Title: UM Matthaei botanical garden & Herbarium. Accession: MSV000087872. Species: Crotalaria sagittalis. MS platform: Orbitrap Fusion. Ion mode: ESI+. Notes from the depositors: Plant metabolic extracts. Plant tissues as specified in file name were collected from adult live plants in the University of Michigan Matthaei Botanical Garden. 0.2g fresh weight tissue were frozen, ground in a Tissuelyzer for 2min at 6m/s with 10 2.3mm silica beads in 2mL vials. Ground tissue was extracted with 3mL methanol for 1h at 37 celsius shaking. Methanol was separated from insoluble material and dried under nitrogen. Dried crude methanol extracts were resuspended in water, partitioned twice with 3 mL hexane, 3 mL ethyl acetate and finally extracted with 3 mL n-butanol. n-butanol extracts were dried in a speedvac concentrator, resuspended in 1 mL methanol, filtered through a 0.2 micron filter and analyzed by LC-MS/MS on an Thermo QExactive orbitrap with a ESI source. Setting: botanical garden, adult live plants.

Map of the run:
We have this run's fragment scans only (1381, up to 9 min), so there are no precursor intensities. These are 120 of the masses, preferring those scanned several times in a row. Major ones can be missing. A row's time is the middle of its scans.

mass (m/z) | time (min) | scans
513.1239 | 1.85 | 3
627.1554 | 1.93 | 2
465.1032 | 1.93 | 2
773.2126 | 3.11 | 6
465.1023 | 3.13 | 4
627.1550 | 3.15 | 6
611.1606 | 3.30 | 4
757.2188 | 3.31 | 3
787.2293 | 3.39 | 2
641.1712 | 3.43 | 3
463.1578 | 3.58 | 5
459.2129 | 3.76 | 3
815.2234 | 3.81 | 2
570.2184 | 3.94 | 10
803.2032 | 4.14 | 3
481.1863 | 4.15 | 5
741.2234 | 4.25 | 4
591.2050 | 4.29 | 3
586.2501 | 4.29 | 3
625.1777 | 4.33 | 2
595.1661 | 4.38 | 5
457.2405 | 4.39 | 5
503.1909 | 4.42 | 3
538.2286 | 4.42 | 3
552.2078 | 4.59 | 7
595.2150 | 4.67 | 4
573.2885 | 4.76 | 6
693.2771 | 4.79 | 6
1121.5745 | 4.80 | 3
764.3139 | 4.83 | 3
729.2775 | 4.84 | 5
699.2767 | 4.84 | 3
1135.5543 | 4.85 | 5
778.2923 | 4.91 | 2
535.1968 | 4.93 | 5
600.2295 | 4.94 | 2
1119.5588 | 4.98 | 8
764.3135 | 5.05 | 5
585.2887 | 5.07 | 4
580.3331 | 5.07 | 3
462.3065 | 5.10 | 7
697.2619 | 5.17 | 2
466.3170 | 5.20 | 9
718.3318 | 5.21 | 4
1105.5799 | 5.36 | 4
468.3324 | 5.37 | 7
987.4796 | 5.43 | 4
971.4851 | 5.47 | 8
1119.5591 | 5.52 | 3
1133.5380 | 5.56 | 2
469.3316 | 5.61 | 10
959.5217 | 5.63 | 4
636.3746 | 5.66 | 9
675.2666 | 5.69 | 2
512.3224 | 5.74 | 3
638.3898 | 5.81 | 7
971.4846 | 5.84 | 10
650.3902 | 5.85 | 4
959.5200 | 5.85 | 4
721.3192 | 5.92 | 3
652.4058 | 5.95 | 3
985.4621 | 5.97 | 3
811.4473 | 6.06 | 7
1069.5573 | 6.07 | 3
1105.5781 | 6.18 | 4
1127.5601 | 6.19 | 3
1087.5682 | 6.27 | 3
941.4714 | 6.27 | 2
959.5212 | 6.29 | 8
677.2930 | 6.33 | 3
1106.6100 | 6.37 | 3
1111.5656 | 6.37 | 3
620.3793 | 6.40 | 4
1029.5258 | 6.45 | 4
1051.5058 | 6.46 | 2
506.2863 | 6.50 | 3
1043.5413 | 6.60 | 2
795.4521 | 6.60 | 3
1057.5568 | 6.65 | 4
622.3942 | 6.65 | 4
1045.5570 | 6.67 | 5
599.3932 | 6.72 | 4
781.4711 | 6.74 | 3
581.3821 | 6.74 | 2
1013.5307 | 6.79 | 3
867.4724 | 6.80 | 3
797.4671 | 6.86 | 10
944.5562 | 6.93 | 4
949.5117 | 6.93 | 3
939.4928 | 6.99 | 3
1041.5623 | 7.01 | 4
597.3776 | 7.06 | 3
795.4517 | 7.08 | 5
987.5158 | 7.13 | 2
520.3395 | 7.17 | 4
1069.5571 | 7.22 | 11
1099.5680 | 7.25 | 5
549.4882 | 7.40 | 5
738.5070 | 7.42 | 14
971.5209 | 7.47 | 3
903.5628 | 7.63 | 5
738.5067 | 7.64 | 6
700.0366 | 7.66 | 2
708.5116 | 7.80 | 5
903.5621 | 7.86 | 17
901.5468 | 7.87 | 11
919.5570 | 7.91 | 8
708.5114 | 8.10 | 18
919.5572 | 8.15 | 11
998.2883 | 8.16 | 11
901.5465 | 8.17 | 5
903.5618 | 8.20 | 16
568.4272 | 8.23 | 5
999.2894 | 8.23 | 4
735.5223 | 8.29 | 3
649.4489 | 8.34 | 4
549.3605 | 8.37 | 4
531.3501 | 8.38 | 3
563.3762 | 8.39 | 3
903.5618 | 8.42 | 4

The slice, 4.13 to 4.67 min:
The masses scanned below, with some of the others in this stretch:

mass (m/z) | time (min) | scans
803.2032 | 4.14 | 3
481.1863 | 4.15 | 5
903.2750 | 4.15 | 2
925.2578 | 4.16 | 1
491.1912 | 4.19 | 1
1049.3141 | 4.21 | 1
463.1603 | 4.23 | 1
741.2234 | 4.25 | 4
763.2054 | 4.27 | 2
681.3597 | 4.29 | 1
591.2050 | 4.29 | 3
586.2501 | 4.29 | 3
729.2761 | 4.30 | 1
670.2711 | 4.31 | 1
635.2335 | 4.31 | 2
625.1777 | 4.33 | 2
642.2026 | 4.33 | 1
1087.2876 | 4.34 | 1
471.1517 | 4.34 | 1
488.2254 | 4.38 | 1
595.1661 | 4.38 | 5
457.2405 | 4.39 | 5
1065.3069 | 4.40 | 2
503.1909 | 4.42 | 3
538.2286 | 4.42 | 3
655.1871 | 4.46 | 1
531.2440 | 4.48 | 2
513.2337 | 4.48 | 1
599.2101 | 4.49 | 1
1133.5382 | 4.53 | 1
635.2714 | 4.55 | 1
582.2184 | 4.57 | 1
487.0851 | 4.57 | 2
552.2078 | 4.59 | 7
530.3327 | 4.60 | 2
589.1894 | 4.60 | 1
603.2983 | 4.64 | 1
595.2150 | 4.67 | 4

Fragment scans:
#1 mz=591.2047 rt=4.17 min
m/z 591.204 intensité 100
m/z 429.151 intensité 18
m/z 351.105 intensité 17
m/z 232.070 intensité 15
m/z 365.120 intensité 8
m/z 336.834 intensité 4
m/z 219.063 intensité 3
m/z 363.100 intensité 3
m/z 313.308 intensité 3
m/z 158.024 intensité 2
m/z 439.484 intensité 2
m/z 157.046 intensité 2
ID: Tentatively Citrusin B, COc1cc(C(O)C(CO)Oc2c(OC)cc(C=CCO)cc2OC)ccc1OC1OC(CO)C(O)C(O)C1O or a related isomer (C27H36O13, [M+Na]+). Estimated probability 0.58. Likely class: Lignan glycosides.
Assigned peaks:
- 591.204 C27H36NaO13+ (precursor)
- 429.151 C21H26NaO8+
- 365.120 C16H22NaO8+
- 351.105 C15H20NaO8+
- 232.070 C11H13NaO4+•
- 219.063 C10H12NaO4+

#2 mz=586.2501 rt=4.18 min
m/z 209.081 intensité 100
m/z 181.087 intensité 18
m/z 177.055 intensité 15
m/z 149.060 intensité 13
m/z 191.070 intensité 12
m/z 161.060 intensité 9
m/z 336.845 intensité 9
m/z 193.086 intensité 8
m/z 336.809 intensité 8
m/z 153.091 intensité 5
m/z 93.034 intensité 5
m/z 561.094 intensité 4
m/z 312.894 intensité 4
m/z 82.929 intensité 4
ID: Comes out with scan 1, and the two masses fit one molecule, C27H36O13, as [M+Na]+ there and [M+NH4]+ here. Tentatively Citrusin B, COc1cc(C(O)C(CO)Oc2c(OC)cc(C=CCO)cc2OC)ccc1OC1OC(CO)C(O)C(O)C1O or a related isomer (C27H36O13, [M+NH4]+). Estimated probability 0.52.
Candidates for C27H36O13 [M+NH4]+, with the chance of each:
- Citrusin B, COc1cc(C(O)C(CO)Oc2c(OC)cc(C=CCO)cc2OC)ccc1OC1OC(CO)C(O)C(O)C1O (0.30)
- Guaiacylglycerol beta-sinapyl ether 7-O-glucoside, COc1cc(C(OC2OC(CO)C(O)C(O)C2O)C(CO)Oc2c(OC)cc(C=CCO)cc2OC)ccc1O (0.11)
- COc1cc(C(O)C(CO)Oc2c(OC)cc(C=CCOC3OC(CO)C(O)C(O)C3O)cc2OC)ccc1O (0.03)
- none of these (0.56)
Assigned peaks:
- 209.081 C11H13O4+
- 193.086 C11H13O3+
- 191.070 C11H11O3+
- 181.087 C10H13O3+
- 177.055 C10H9O3+
- 161.060 C10H9O2+
- 153.091 C9H13O2+
- 149.060 C9H9O2+
- 93.034 C6H5O+

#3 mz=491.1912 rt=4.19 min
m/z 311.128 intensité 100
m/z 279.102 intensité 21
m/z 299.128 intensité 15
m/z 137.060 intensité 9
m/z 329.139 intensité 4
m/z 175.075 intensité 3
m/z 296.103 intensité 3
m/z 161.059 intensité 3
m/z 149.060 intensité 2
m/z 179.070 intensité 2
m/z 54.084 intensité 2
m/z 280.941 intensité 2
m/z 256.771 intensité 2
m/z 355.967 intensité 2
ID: Tentative composition C25H31O10+. Estimated probability 0.79.
Assigned peaks:
- 311.128 C19H19O4+
- 299.128 C18H19O4+
- 279.102 C18H15O3+
- 137.060 C8H9O2+

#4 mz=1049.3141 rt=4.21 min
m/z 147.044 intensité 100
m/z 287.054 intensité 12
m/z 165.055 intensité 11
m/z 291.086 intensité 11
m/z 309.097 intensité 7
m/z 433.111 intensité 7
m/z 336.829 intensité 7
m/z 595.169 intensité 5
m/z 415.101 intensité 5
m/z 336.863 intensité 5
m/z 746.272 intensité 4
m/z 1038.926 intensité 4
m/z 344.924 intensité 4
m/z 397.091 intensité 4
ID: Ion C48H57O26+, likely [M+H]+ of C48H56O26; structure open. Estimated probability 0.87. Likely class: Flavonoids.
Assigned peaks:
- 595.169 C27H31O15+
- 415.101 C21H19O9+
- 397.091 C21H17O8+
- 309.097 C15H17O7+
- 291.086 C15H15O6+
- 287.054 C15H11O6+
- 165.055 C9H9O3+
- 147.044 C9H7O2+

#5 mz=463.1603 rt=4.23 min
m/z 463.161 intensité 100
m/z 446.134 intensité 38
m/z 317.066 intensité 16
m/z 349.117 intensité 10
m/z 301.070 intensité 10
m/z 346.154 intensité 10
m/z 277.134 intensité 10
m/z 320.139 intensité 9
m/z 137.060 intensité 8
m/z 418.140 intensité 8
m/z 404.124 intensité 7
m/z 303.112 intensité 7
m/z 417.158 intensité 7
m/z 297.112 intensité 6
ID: Ion C24H23N4O6+, likely [M+H]+ of C24H22N4O6; structure open. Estimated probability 0.82.
Assigned peaks:
- 463.161 C24H23N4O6+ (precursor)
- 446.134 C24H20N3O6+ loss of NH3
- 418.140 C23H20N3O5+ loss of CH3NO
- 417.158 C23H21N4O4+ loss of CH2O2
- 404.124 C22H18N3O5+ loss of C2H5NO
- 349.117 C20H17N2O4+
- 346.154 C21H20N3O2+
- 320.139 C19H18N3O2+
- 317.066 C17H9N4O3+
- 303.112 C19H15N2O2+
- 301.070 C16H13O6+
- 297.112 C18H17O4+
- 277.134 C18H17N2O+
- 137.060 C8H9O2+

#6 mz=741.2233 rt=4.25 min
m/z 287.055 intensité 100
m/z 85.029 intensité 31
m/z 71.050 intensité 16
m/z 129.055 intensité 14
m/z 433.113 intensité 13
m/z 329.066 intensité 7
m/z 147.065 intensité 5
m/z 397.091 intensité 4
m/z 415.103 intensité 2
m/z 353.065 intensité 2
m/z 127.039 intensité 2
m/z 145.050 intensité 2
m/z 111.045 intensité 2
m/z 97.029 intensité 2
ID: Ion C33H41O19+, likely [M+H]+ of C33H40O19; structure open. Estimated probability 0.99. Likely class: Flavonoids.
Candidates for C33H40O19 [M+H]+, with the chance of each:
- Kaempferol-3-Glucoside-2''-Rhamnoside-7-Rhamnoside, CC1OC(Oc2cc(O)c3c(=O)c(OC4OC(CO)C(O)C(O)C4OC4OC(C)C(O)C(O)C4O)c(-c4ccc(O)cc4)oc3c2)C(O)C(O)C1O (0.16)
- CC1OC(Oc2cc(O)c3c(=O)c(OC4OC(C)C(O)C(O)C4OC4OC(CO)C(O)C(O)C4O)c(-c4ccc(O)cc4)oc3c2)C(O)C(O)C1O (0.10)
- CC1OC(Oc2c(-c3ccc(O)cc3)oc3cc(OC4OC(CO)C(O)C(O)C4OC4OC(C)C(O)C(O)C4O)cc(O)c3c2=O)C(O)C(O)C1O (0.09)
- CC1OC(Oc2cc(O)c3c(=O)c(OC4OC(C)C(OC5OC(CO)C(O)C(O)C5O)C(O)C4O)c(-c4ccc(O)cc4)oc3c2)C(O)C(O)C1O (0.08)
- none of these (0.57)
Assigned peaks:
- 433.113 C21H21O10+
- 329.066 C17H13O7+
- 287.055 C15H11O6+
- 147.065 C6H11O4+
- 129.055 C6H9O3+
- 85.029 C4H5O2+
- 71.050 C4H7O+

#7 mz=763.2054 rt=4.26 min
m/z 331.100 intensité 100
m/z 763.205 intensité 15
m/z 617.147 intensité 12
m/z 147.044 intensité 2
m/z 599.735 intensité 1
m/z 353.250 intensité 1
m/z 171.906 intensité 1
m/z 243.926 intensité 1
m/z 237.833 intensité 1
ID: Appears at about the same time as scan 6, and the two masses fit one molecule, C33H40O19, as [M+H]+ there and [M+Na]+ here. [M+Na]+ of C33H40O19; probably Kaempferol-3-Glucoside-2''-Rhamnoside-7-Rhamnoside, CC1OC(Oc2cc(O)c3c(=O)c(OC4OC(CO)C(O)C(O)C4OC4OC(C)C(O)C(O)C4O)c(-c4ccc(O)cc4)oc3c2)C(O)C(O)C1O or a near isomer. Estimated probability 0.74. Likely class: Flavonoids.
Assigned peaks:
- 763.205 C33H40NaO19+ (precursor)
- 617.147 C27H30NaO15+
- 331.100 C12H20NaO9+

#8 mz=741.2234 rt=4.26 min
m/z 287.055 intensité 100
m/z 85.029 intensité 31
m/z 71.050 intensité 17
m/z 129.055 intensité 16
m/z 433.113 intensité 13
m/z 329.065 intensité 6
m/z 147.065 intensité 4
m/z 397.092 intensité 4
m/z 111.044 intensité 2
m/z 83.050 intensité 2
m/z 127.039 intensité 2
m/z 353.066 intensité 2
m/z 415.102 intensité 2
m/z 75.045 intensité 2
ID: Elutes with scan 7, and together they fit one molecule, C33H40O19, as [M+Na]+ there and [M+H]+ here. The ion is then C33H41O19+.
Candidates for C33H40O19 [M+H]+, with the chance of each:
- Kaempferol-3-Glucoside-2''-Rhamnoside-7-Rhamnoside, CC1OC(Oc2cc(O)c3c(=O)c(OC4OC(CO)C(O)C(O)C4OC4OC(C)C(O)C(O)C4O)c(-c4ccc(O)cc4)oc3c2)C(O)C(O)C1O (0.16)
- CC1OC(Oc2cc(O)c3c(=O)c(OC4OC(C)C(O)C(O)C4OC4OC(CO)C(O)C(O)C4O)c(-c4ccc(O)cc4)oc3c2)C(O)C(O)C1O (0.10)
- CC1OC(Oc2c(-c3ccc(O)cc3)oc3cc(OC4OC(CO)C(O)C(O)C4OC4OC(C)C(O)C(O)C4O)cc(O)c3c2=O)C(O)C(O)C1O (0.09)
- CC1OC(Oc2cc(O)c3c(=O)c(OC4OC(C)C(OC5OC(CO)C(O)C(O)C5O)C(O)C4O)c(-c4ccc(O)cc4)oc3c2)C(O)C(O)C1O (0.08)
- none of these (0.57)
Assigned peaks:
- 433.113 C21H21O10+
- 329.065 C17H13O7+
- 287.055 C15H11O6+
- 147.065 C6H11O4+
- 129.055 C6H9O3+
- 85.029 C4H5O2+
- 71.050 C4H7O+

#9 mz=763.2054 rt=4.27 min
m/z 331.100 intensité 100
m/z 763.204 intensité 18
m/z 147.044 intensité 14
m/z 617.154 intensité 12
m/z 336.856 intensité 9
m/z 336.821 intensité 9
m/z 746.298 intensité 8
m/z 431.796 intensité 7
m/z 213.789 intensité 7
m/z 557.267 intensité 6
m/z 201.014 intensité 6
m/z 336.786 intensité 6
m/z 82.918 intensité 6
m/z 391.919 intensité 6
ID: Appears at about the same time as scan 6, and the two masses fit one molecule, C33H40O19, as [M+H]+ there and [M+Na]+ here. The ion is then C33H40NaO19+.
Candidates for C33H40O19 [M+Na]+, with the chance of each:
- Kaempferol-3-Glucoside-2''-Rhamnoside-7-Rhamnoside, CC1OC(Oc2cc(O)c3c(=O)c(OC4OC(CO)C(O)C(O)C4OC4OC(C)C(O)C(O)C4O)c(-c4ccc(O)cc4)oc3c2)C(O)C(O)C1O (0.29)
- CC1OC(Oc2c(-c3ccc(O)cc3)oc3cc(OC4OC(CO)C(O)C(O)C4OC4OC(C)C(O)C(O)C4O)cc(O)c3c2=O)C(O)C(O)C1O (0.14)
- CC1OC(Oc2cc(O)c3c(=O)c(OC4OC(C)C(OC5OC(CO)C(O)C(O)C5O)C(O)C4O)c(-c4ccc(O)cc4)oc3c2)C(O)C(O)C1O (0.10)
- Grosvenorine, CC1OC(Oc2c(-c3ccc(O)cc3)oc3cc(OC4OC(C)C(O)C(O)C4OC4OC(CO)C(O)C(O)C4O)cc(O)c3c2=O)C(O)C(O)C1O (0.07)
- CC1OC(Oc2cc(O)c3c(=O)c(OC4OC(CO)C(OC5OC(C)C(O)C(O)C5O)C(O)C4O)c(-c4ccc(O)cc4)oc3c2)C(O)C(O)C1O (0.05)
- none of these (0.35)
Assigned peaks:
- 763.204 C33H40NaO19+ (precursor)
- 617.154 C29H29O15+
- 331.100 C12H20NaO9+
- 147.044 C9H7O2+

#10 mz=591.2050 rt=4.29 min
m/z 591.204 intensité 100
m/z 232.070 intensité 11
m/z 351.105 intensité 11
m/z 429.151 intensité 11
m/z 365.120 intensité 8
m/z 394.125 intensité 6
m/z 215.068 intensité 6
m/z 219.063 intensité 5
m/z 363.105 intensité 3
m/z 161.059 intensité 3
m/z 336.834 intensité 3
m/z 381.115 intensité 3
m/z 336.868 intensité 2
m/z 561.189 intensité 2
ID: Tentatively Citrusin B, COc1cc(C(O)C(CO)Oc2c(OC)cc(C=CCO)cc2OC)ccc1OC1OC(CO)C(O)C(O)C1O or a related isomer (C27H36O13, [M+Na]+). Estimated probability 0.57. Likely class: Lignan glycosides.
Assigned peaks:
- 591.204 C27H36NaO13+ (precursor)
- 429.151 C21H26NaO8+
- 381.115 C16H22NaO9+
- 365.120 C16H22NaO8+
- 363.105 C16H20NaO8+
- 351.105 C15H20NaO8+
- 232.070 C11H13NaO4+•
- 219.063 C10H12NaO4+
- 215.068 C11H12NaO3+
- 161.059 C10H9O2+

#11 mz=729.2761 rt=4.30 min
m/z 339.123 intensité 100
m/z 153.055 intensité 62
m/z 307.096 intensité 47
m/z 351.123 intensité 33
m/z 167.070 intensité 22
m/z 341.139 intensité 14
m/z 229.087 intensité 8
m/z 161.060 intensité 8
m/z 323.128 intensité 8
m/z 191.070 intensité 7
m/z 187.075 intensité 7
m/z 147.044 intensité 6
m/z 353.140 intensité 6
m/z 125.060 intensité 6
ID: The ion is C37H45O15+. Estimated probability 0.92.
Assigned peaks:
- 353.140 C21H21O5+
- 351.123 C21H19O5+
- 341.139 C20H21O5+
- 339.123 C20H19O5+
- 323.128 C20H19O4+
- 307.096 C19H15O4+
- 229.087 C14H13O3+
- 191.070 C11H11O3+
- 187.075 C12H11O2+
- 167.070 C9H11O3+
- 161.060 C10H9O2+
- 153.055 C8H9O3+
- 147.044 C9H7O2+
- 125.060 C7H9O2+

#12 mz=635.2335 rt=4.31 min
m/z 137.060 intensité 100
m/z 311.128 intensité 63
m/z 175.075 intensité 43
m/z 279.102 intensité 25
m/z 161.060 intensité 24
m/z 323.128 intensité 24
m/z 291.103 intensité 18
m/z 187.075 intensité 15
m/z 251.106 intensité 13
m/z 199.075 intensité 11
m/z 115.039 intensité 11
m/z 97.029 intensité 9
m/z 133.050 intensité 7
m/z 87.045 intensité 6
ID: The ion is C31H39O14+. Estimated probability 1.00.
Assigned peaks:
- 323.128 C20H19O4+
- 311.128 C19H19O4+
- 291.103 C19H15O3+
- 279.102 C18H15O3+
- 251.106 C17H15O2+
- 199.075 C13H11O2+
- 187.075 C12H11O2+
- 175.075 C11H11O2+
- 161.060 C10H9O2+
- 137.060 C8H9O2+
- 133.050 C5H9O4+
- 115.039 C5H7O3+
- 97.029 C5H5O2+
- 87.045 C4H7O2+

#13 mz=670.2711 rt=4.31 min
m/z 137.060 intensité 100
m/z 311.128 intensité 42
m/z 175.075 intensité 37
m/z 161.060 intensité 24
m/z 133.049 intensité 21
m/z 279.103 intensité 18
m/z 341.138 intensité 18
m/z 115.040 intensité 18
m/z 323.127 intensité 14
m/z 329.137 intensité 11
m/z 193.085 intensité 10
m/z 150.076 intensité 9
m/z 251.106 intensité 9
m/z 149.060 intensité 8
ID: Tentatively COc1cc(C2Oc3c(OC)cc(C=CCO)cc3C2CO)ccc1OC1OC(CO)C(O)C(O)C1OC1OCC(O)(CO)C1O or a related isomer (C31H40O15, [M+NH4]+). Estimated probability 0.52. Likely class: 2-arylbenzofuran flavonoids.
Candidates for C31H40O15 [M+NH4]+, with the chance of each:
- COc1cc(C2Oc3c(OC)cc(C=CCO)cc3C2CO)ccc1OC1OC(CO)C(O)C(O)C1OC1OCC(O)(CO)C1O (0.34)
- COc1cc(C2OCC3C(c4ccc(OC5OCC(O)(CO)C5O)c(OC)c4)OCC23)ccc1OC1OC(CO)C(O)C(O)C1O (0.05)
- none of these (0.61)
Assigned peaks:
- 341.138 C20H21O5+
- 329.137 C19H21O5+
- 323.127 C20H19O4+
- 311.128 C19H19O4+
- 279.103 C21H13N+•
- 251.106 C17H15O2+
- 193.085 C11H13O3+
- 175.075 C11H11O2+
- 161.060 C10H9O2+
- 150.076 C5H12NO4+
- 149.060 C9H9O2+
- 137.060 C8H9O2+
- 133.049 C5H9O4+
- 115.040 C5H7O3+

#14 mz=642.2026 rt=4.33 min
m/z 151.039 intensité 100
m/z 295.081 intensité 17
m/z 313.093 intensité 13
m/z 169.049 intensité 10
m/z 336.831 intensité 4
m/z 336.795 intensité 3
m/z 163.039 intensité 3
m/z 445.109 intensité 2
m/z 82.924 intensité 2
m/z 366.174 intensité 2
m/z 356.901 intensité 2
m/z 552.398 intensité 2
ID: Ion C28H36NO16+, likely [M+NH4]+ of C28H32O16; structure open. Estimated probability 0.97.
Candidates for C28H32O16 [M+NH4]+, with the chance of each:
- COc1cc2ccc1OC1OC(COC(=O)c3ccc(c(OC)c3)OC3OC(COC2=O)C(O)C(O)C3O)C(O)C(O)C1O (0.37)
- none of these (0.63)
Assigned peaks:
- 313.093 C14H17O8+
- 295.081 C14H15O7+
- 169.049 C8H9O4+
- 151.039 C8H7O3+

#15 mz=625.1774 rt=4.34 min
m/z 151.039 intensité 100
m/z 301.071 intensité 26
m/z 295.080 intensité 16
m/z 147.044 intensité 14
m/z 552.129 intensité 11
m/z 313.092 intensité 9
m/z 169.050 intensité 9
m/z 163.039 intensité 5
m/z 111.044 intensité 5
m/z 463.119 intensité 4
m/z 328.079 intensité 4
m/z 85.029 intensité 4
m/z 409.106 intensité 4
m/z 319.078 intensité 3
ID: Appears at about the same time as scan 14, and together they fit one molecule, C28H32O16, as [M+NH4]+ there and [M+H]+ here. That would make the ion C28H33O16+.
Candidates for C28H34O17 [M+H-H2O]+, with the chance of each:
- COc1cc(C(=O)OCC2OC(OC3OC(COC(=O)c4ccc(O)c(OC)c4)C(O)C(O)C3O)C(O)C(O)C2O)ccc1O (in silico) (0.10)
- Brartemicin, Cc1cc(O)cc(O)c1C(=O)OCC1OC(OC2OC(COC(=O)c3c(C)cc(O)cc3O)C(O)C(O)C2O)C(O)C(O)C1O (0.08)
- none of these (0.82)
Assigned peaks:
- 552.129 C28H24O12+•
- 313.092 C14H17O8+
- 301.071 C16H13O6+
- 295.080 C14H15O7+
- 169.050 C8H9O4+
- 163.039 C9H7O3+
- 151.039 C8H7O3+
- 147.044 C9H7O2+
- 111.044 C6H7O2+

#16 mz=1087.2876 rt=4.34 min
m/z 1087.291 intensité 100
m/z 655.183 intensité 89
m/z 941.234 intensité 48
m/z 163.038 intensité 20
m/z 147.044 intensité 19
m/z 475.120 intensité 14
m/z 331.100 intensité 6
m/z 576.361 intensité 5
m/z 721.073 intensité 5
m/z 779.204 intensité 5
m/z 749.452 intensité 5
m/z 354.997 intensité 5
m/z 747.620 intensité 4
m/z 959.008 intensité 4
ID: Tentative composition C48H56NaO27+. Estimated probability 0.71. Likely class: Flavonoids.
Candidates for C48H56O27 [M+Na]+, with the chance of each:
- CC1OC(Oc2ccc(-c3oc4cc(OC5OC(C)C(O)C(O)C5OC5OC(COC(=O)C=Cc6ccc(O)c(O)c6)C(O)C(OC6OC(CO)C(O)C(O)C6O)C5O)cc(O)c4c(=O)c3O)cc2)C(O)C(O)C1O (in silico) (0.09)
- CC1OC(Oc2cc(O)c3c(=O)c(OC4OC(CO)C(O)C(O)C4OC4OC(COC(=O)C=Cc5ccc(O)cc5)C(O)C(O)C4OC4OC(CO)C(O)C(O)C4O)c(-c4ccc(O)cc4)oc3c2)C(O)C(O)C1O (0.09)
- COc1cc(-c2oc3cc(OC4OC(C)C(O)C(O)C4O)cc(O)c3c(=O)c2OC2OC(CO)C(O)C(O)C2OC2OCC(OC3OC(COC(=O)C=Cc4ccc(O)cc4)C(O)C(O)C3O)C(O)C2O)ccc1O (in silico) (0.03)
- none of these (0.79)
Assigned peaks:
- 1087.291 C48H56NaO27+ (precursor)
- 941.234 C42H46NaO23+
- 331.100 C12H20NaO9+
- 163.038 C9H7O3+
- 147.044 C9H7O2+

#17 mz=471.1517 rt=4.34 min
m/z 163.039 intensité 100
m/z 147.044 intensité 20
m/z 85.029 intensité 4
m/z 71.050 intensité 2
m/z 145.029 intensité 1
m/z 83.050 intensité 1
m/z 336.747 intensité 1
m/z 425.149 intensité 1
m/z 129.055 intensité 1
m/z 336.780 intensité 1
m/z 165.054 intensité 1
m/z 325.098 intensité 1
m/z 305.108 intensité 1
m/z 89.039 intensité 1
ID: The ion is C21H27O12+. Estimated probability 0.99.
Candidates for C21H26O12 [M+H]+, with the chance of each:
- CC1OC(OC2C(Oc3ccc4ccc(=O)oc4c3)OC(CO)C(O)C2O)C(O)C(O)C1O (0.10)
- CC1OC(OCC2OC(Oc3ccc4ccc(=O)oc4c3)C(O)C(O)C2O)C(O)C(O)C1O (0.04)
- none of these (0.86)
Assigned peaks:
- 163.039 C9H7O3+
- 147.044 C9H7O2+

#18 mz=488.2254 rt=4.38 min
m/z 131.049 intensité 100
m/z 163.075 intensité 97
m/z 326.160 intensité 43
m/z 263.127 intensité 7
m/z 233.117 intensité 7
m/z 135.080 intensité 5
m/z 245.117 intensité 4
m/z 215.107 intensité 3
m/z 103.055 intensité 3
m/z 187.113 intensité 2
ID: Tentative composition C21H39KNO9+. This ion alone may not settle the call. Estimated probability 0.71.
Assigned peaks:
- 263.127 C15H19O4+
- 233.117 C14H17O3+
- 163.075 C10H11O2+
- 135.080 C9H11O+
- 131.049 C9H7O+

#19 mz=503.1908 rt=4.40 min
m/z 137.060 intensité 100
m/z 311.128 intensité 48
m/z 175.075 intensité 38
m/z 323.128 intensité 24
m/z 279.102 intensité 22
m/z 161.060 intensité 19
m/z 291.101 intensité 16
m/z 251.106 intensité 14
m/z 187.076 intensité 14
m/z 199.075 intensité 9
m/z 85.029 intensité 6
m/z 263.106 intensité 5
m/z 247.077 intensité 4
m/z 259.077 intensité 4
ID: The ion is C26H31O10+. Estimated probability 1.00.
Assigned peaks:
- 323.128 C20H19O4+
- 311.128 C19H19O4+
- 291.101 C19H15O3+
- 279.102 C18H15O3+
- 263.106 C18H15O2+
- 251.106 C17H15O2+
- 199.075 C13H11O2+
- 187.076 C12H11O2+
- 175.075 C11H11O2+
- 161.060 C10H9O2+
- 137.060 C8H9O2+
- 85.029 C4H5O2+

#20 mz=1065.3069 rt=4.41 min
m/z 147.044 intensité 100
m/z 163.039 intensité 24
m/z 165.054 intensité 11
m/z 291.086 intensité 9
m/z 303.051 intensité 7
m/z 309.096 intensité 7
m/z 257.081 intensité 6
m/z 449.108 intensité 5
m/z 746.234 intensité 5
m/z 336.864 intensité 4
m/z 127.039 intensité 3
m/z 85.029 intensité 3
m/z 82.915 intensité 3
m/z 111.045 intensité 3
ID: Ion C48H57O27+, likely [M+H]+ of C48H56O27; structure open. Estimated probability 0.92. Likely class: Flavonoids.
Assigned peaks:
- 449.108 C21H21O11+
- 309.096 C15H17O7+
- 303.051 C15H11O7+
- 291.086 C15H15O6+
- 257.081 C15H13O4+
- 165.054 C9H9O3+
- 163.039 C9H7O3+
- 147.044 C9H7O2+

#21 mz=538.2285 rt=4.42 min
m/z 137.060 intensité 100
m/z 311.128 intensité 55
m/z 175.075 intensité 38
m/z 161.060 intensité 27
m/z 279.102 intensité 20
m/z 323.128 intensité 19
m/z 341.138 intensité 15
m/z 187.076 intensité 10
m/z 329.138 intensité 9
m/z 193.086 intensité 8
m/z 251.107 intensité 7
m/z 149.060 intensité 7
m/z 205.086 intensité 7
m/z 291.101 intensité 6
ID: Tentatively COc1cc(C2Oc3c(OC)cc(C=CCO)cc3C2COC2OC(CO)C(O)C(O)C2O)ccc1O or a related isomer (C26H32O11, [M+NH4]+). Estimated probability 0.51. Likely class: 2-arylbenzofuran flavonoids.
Assigned peaks:
- 341.138 C20H21O5+
- 329.138 C19H21O5+
- 311.128 C19H19O4+
- 291.101 C19H15O3+
- 279.102 C18H15O3+
- 251.107 C17H15O2+
- 205.086 C12H13O3+
- 193.086 C11H13O3+
- 187.076 C12H11O2+
- 175.075 C11H11O2+
- 161.060 C10H9O2+
- 149.060 C9H9O2+
- 137.060 C8H9O2+

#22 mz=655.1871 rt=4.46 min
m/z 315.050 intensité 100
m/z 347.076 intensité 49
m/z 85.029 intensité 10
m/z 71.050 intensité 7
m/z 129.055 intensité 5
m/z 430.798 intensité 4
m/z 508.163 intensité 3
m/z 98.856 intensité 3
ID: The ion is C29H35O17+. Estimated probability 1.00.
Assigned peaks:
- 347.076 C17H15O8+
- 315.050 C16H11O7+
- 129.055 C6H9O3+
- 85.029 C4H5O2+
- 71.050 C4H7O+

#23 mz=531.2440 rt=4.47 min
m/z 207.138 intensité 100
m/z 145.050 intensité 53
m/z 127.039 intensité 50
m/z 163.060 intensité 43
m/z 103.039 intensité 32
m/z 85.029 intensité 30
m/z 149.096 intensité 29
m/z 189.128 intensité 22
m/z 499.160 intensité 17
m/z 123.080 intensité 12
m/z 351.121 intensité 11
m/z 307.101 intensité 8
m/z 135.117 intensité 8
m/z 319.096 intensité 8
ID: Ion C25H39O12+, likely [M+H]+ of C25H38O12; structure open. Estimated probability 0.79.
Assigned peaks:
- 307.101 C12H19O9+
- 207.138 C13H19O2+
- 189.128 C13H17O+
- 163.060 C6H11O5+
- 149.096 C10H13O+
- 145.050 C6H9O4+
- 135.117 C10H15+
- 127.039 C6H7O3+
- 123.080 C8H11O+
- 103.039 C4H7O3+
- 85.029 C4H5O2+

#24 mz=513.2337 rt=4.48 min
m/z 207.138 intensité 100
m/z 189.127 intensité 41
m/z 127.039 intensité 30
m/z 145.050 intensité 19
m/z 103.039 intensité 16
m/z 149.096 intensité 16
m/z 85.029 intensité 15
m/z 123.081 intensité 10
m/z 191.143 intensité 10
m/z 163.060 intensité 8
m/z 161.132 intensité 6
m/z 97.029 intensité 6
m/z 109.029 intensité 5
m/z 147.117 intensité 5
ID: Elutes with scan 23, and together they fit one molecule, C25H38O12, as [M+H]+ there and [M+H-H2O]+ here. The ion is then C25H37O11+.
Assigned peaks:
- 207.138 C13H19O2+
- 191.143 C13H19O+
- 189.127 C13H17O+
- 163.060 C6H11O5+
- 161.132 C12H17+
- 149.096 C10H13O+
- 147.117 C11H15+
- 145.050 C6H9O4+
- 127.039 C6H7O3+
- 123.081 C8H11O+
- 109.029 C6H5O2+
- 103.039 C4H7O3+
- 97.029 C5H5O2+
- 85.029 C4H5O2+

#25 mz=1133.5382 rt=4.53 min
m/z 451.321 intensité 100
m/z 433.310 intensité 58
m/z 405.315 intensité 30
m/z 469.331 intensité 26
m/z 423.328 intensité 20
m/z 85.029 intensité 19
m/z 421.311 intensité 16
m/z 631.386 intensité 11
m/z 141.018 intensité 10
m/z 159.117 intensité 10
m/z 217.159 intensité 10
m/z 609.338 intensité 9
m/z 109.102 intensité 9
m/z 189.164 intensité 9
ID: Ion C54H85O25+, likely [M+H]+ of C54H84O25; structure open. Estimated probability 0.91.
Assigned peaks:
- 631.386 C36H55O9+
- 469.331 C30H45O4+
- 451.321 C30H43O3+
- 433.310 C30H41O2+
- 423.328 C29H43O2+
- 421.311 C29H41O2+
- 405.315 C29H41O+
- 217.159 C15H21O+
- 189.164 C14H21+
- 159.117 C12H15+
- 141.018 C6H5O4+
- 109.102 C8H13+
- 85.029 C4H5O2+

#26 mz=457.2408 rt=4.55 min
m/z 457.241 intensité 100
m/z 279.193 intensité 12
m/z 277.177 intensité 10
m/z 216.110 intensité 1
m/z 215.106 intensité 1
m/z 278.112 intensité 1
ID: Ion C21H38NaO9+, likely [M+Na]+ of C21H38O9; structure open. Estimated probability 0.82.
Assigned peaks:
- 457.241 C21H38NaO9+ (precursor)
- 279.193 C15H28NaO3+
- 277.177 C15H26NaO3+
- 215.106 C14H15O2+

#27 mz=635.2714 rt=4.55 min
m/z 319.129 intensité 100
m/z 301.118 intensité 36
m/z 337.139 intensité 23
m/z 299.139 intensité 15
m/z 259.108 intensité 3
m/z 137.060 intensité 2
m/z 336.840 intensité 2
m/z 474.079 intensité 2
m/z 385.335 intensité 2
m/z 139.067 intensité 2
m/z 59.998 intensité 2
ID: Tentative composition C33H39N4O9+. A better scan would help confirm this. Estimated probability 0.86.
Assigned peaks:
- 337.139 C16H21N2O6+
- 319.129 C16H19N2O5+
- 301.118 C16H17N2O4+
- 299.139 C17H19N2O3+

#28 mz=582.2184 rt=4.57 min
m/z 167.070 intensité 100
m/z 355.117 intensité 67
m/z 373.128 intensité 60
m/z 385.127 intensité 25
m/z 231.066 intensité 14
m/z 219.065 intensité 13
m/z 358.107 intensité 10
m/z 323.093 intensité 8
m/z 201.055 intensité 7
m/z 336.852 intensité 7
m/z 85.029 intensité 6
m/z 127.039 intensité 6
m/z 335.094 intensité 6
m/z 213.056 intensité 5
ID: Ion C27H36NO13+, likely [M+NH4]+ of C27H32O13; structure open. Estimated probability 0.98.
Assigned peaks:
- 385.127 C21H21O7+
- 373.128 C20H21O7+
- 355.117 C20H19O6+
- 231.066 C13H11O4+
- 219.065 C12H11O4+
- 213.056 C13H9O3+
- 201.055 C12H9O3+
- 167.070 C9H11O3+
- 127.039 C6H7O3+
- 85.029 C4H5O2+

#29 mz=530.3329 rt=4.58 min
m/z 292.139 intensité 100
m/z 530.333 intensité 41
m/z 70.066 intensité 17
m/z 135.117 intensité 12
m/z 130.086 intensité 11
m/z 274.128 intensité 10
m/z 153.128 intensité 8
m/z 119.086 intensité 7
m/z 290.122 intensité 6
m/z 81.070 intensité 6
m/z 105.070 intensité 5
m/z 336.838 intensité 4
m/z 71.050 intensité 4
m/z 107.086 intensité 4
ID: Fragments with one fitting formula: 153.128 C10H17O+, 135.117 C10H15+, 130.086 C6H12NO2+, 119.086 C9H11+, 105.070 C8H9+, 81.070 C6H9+, 70.066 C4H8N+.

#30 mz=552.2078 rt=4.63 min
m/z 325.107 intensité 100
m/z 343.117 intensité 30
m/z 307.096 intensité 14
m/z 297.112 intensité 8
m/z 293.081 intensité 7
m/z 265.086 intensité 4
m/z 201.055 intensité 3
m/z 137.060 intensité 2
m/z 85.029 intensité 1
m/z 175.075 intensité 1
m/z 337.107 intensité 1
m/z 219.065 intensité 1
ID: Ion C26H34NO12+, likely [M+NH4]+ of C26H30O12; structure open. Estimated probability 0.99.
Candidates for C26H30O12 [M+NH4]+, with the chance of each:
- COc1cc(C2Oc3c(OC)cc(C=CC(=O)OC4OC(CO)C(O)C(O)C4O)cc3C2CO)ccc1O (in silico) (0.06)
- Aegineoside, COc1cc(C2Oc3c(OC)cc(C=CC(=O)O)cc3C2CO)ccc1OC1OC(CO)C(O)C(O)C1O (0.04)
- none of these (0.90)
Assigned peaks:
- 343.117 C19H19O6+
- 325.107 C19H17O5+
- 297.112 C18H17O4+
- 293.081 C18H13O4+

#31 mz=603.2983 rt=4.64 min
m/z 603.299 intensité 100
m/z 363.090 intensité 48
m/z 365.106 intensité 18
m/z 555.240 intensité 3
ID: The ion is C27H48NaO13+. Estimated probability 0.92.
Assigned peaks:
- 603.299 C27H48NaO13+ (precursor)
- 363.090 C12H20NaO11+

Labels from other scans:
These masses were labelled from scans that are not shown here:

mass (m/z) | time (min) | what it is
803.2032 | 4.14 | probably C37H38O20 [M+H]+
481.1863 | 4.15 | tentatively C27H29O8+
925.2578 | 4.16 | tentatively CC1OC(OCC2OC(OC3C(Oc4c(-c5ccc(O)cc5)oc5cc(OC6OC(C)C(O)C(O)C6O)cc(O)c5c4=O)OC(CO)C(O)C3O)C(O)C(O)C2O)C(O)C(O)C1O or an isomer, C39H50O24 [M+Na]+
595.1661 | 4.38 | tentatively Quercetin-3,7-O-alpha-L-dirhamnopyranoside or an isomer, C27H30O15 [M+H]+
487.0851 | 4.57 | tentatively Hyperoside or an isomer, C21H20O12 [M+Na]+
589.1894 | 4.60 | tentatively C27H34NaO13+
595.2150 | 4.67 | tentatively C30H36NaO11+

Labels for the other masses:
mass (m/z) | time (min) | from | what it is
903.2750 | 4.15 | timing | probably [M+H]+ of the molecule that gives 925.2578 (C39H50O24)
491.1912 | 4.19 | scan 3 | tentatively C25H31O10+
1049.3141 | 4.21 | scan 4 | probably C48H56O26 [M+H]+
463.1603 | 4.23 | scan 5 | probably C24H22N4O6 [M+H]+
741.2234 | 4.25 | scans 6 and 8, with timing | probably [M+H]+ of the molecule that gives 763.2054 (C33H40O19)
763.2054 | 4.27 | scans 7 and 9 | likely Kaempferol-3-Glucoside-2''-Rhamnoside-7-Rhamnoside or an isomer, C33H40O19 [M+Na]+
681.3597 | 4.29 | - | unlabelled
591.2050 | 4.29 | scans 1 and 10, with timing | probably [M+Na]+ of the molecule that gives 586.2501 (tentatively Citrusin B or an isomer)
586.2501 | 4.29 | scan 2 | tentatively Citrusin B or an isomer, C27H36O13 [M+NH4]+
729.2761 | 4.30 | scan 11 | C37H45O15+
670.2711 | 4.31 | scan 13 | tentatively COc1cc(C2Oc3c(OC)cc(C=CCO)cc3C2CO)ccc1OC1OC(CO)C(O)C(O)C1OC1OCC(O)(CO)C1O or an isomer, C31H40O15 [M+NH4]+
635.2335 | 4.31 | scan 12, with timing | probably [M+H-H2O]+ of the molecule that gives 670.2711 (C31H40O15)
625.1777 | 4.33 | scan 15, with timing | probably [M+H]+ of the molecule that gives 642.2026 (C28H32O16)
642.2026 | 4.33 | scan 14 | probably C28H32O16 [M+NH4]+
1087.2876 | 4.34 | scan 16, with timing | probably [M+Na]+ of the molecule that gives 1065.3069 (C48H56O27)
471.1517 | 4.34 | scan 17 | C21H27O12+
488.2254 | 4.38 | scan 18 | tentatively C21H39KNO9+
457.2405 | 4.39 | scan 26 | probably C21H38O9 [M+Na]+
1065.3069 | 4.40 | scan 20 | probably C48H56O27 [M+H]+
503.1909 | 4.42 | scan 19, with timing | probably [M+H-H2O]+ of the molecule that gives 538.2286 (C26H32O11)
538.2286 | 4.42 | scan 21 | tentatively COc1cc(C2Oc3c(OC)cc(C=CCO)cc3C2COC2OC(CO)C(O)C(O)C2O)ccc1O or an isomer, C26H32O11 [M+NH4]+
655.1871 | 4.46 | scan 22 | C29H35O17+
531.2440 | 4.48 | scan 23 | probably C25H38O12 [M+H]+
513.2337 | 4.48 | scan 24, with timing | probably [M+H-H2O]+ of the molecule that gives 531.2440 (C25H38O12)
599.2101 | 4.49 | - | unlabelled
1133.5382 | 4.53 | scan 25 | probably C54H84O25 [M+H]+
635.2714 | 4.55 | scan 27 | tentatively C33H39N4O9+
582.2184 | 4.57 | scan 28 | probably C27H32O13 [M+NH4]+
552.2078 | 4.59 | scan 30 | probably C26H30O12 [M+NH4]+
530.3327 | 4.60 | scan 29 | unlabelled
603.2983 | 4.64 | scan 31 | C27H48NaO13+

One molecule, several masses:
- At 4.16 min, 2 masses probably come from one molecule, tentatively CC1OC(OCC2OC(OC3C(Oc4c(-c5ccc(O)cc5)oc5cc(OC6OC(C)C(O)C(O)C6O)cc(O)c5c4=O)OC(CO)C(O)C3O)C(O)C(O)C2O)C(O)C(O)C1O or an isomer (C39H50O24): 925.2578 [M+Na]+ and 903.2750 [M+H]+.
- At 4.27 min, 2 masses probably come from one molecule, likely Kaempferol-3-Glucoside-2''-Rhamnoside-7-Rhamnoside or an isomer (C33H40O19): 763.2054 [M+Na]+ and 741.2234 [M+H]+.
- At 4.29 min, 2 masses probably come from one molecule, tentatively Citrusin B or an isomer (C27H36O13): 586.2501 [M+NH4]+ and 591.2050 [M+Na]+.
- At 4.31 min, 2 masses probably come from one molecule, tentatively COc1cc(C2Oc3c(OC)cc(C=CCO)cc3C2CO)ccc1OC1OC(CO)C(O)C(O)C1OC1OCC(O)(CO)C1O or an isomer (C31H40O15): 670.2711 [M+NH4]+ and 635.2335 [M+H-H2O]+.
- At 4.33 min, 2 masses probably come from one molecule, C28H32O16: 642.2026 [M+NH4]+ and 625.1777 [M+H]+.
- At 4.40 min, 2 masses probably come from one molecule, C48H56O27: 1065.3069 [M+H]+ and 1087.2876 [M+Na]+.
- At 4.42 min, 2 masses probably come from one molecule, tentatively COc1cc(C2Oc3c(OC)cc(C=CCO)cc3C2COC2OC(CO)C(O)C(O)C2O)ccc1O or an isomer (C26H32O11): 538.2286 [M+NH4]+ and 503.1909 [M+H-H2O]+.
- At 4.48 min, 2 masses probably come from one molecule, C25H38O12: 531.2440 [M+H]+ and 513.2337 [M+H-H2O]+.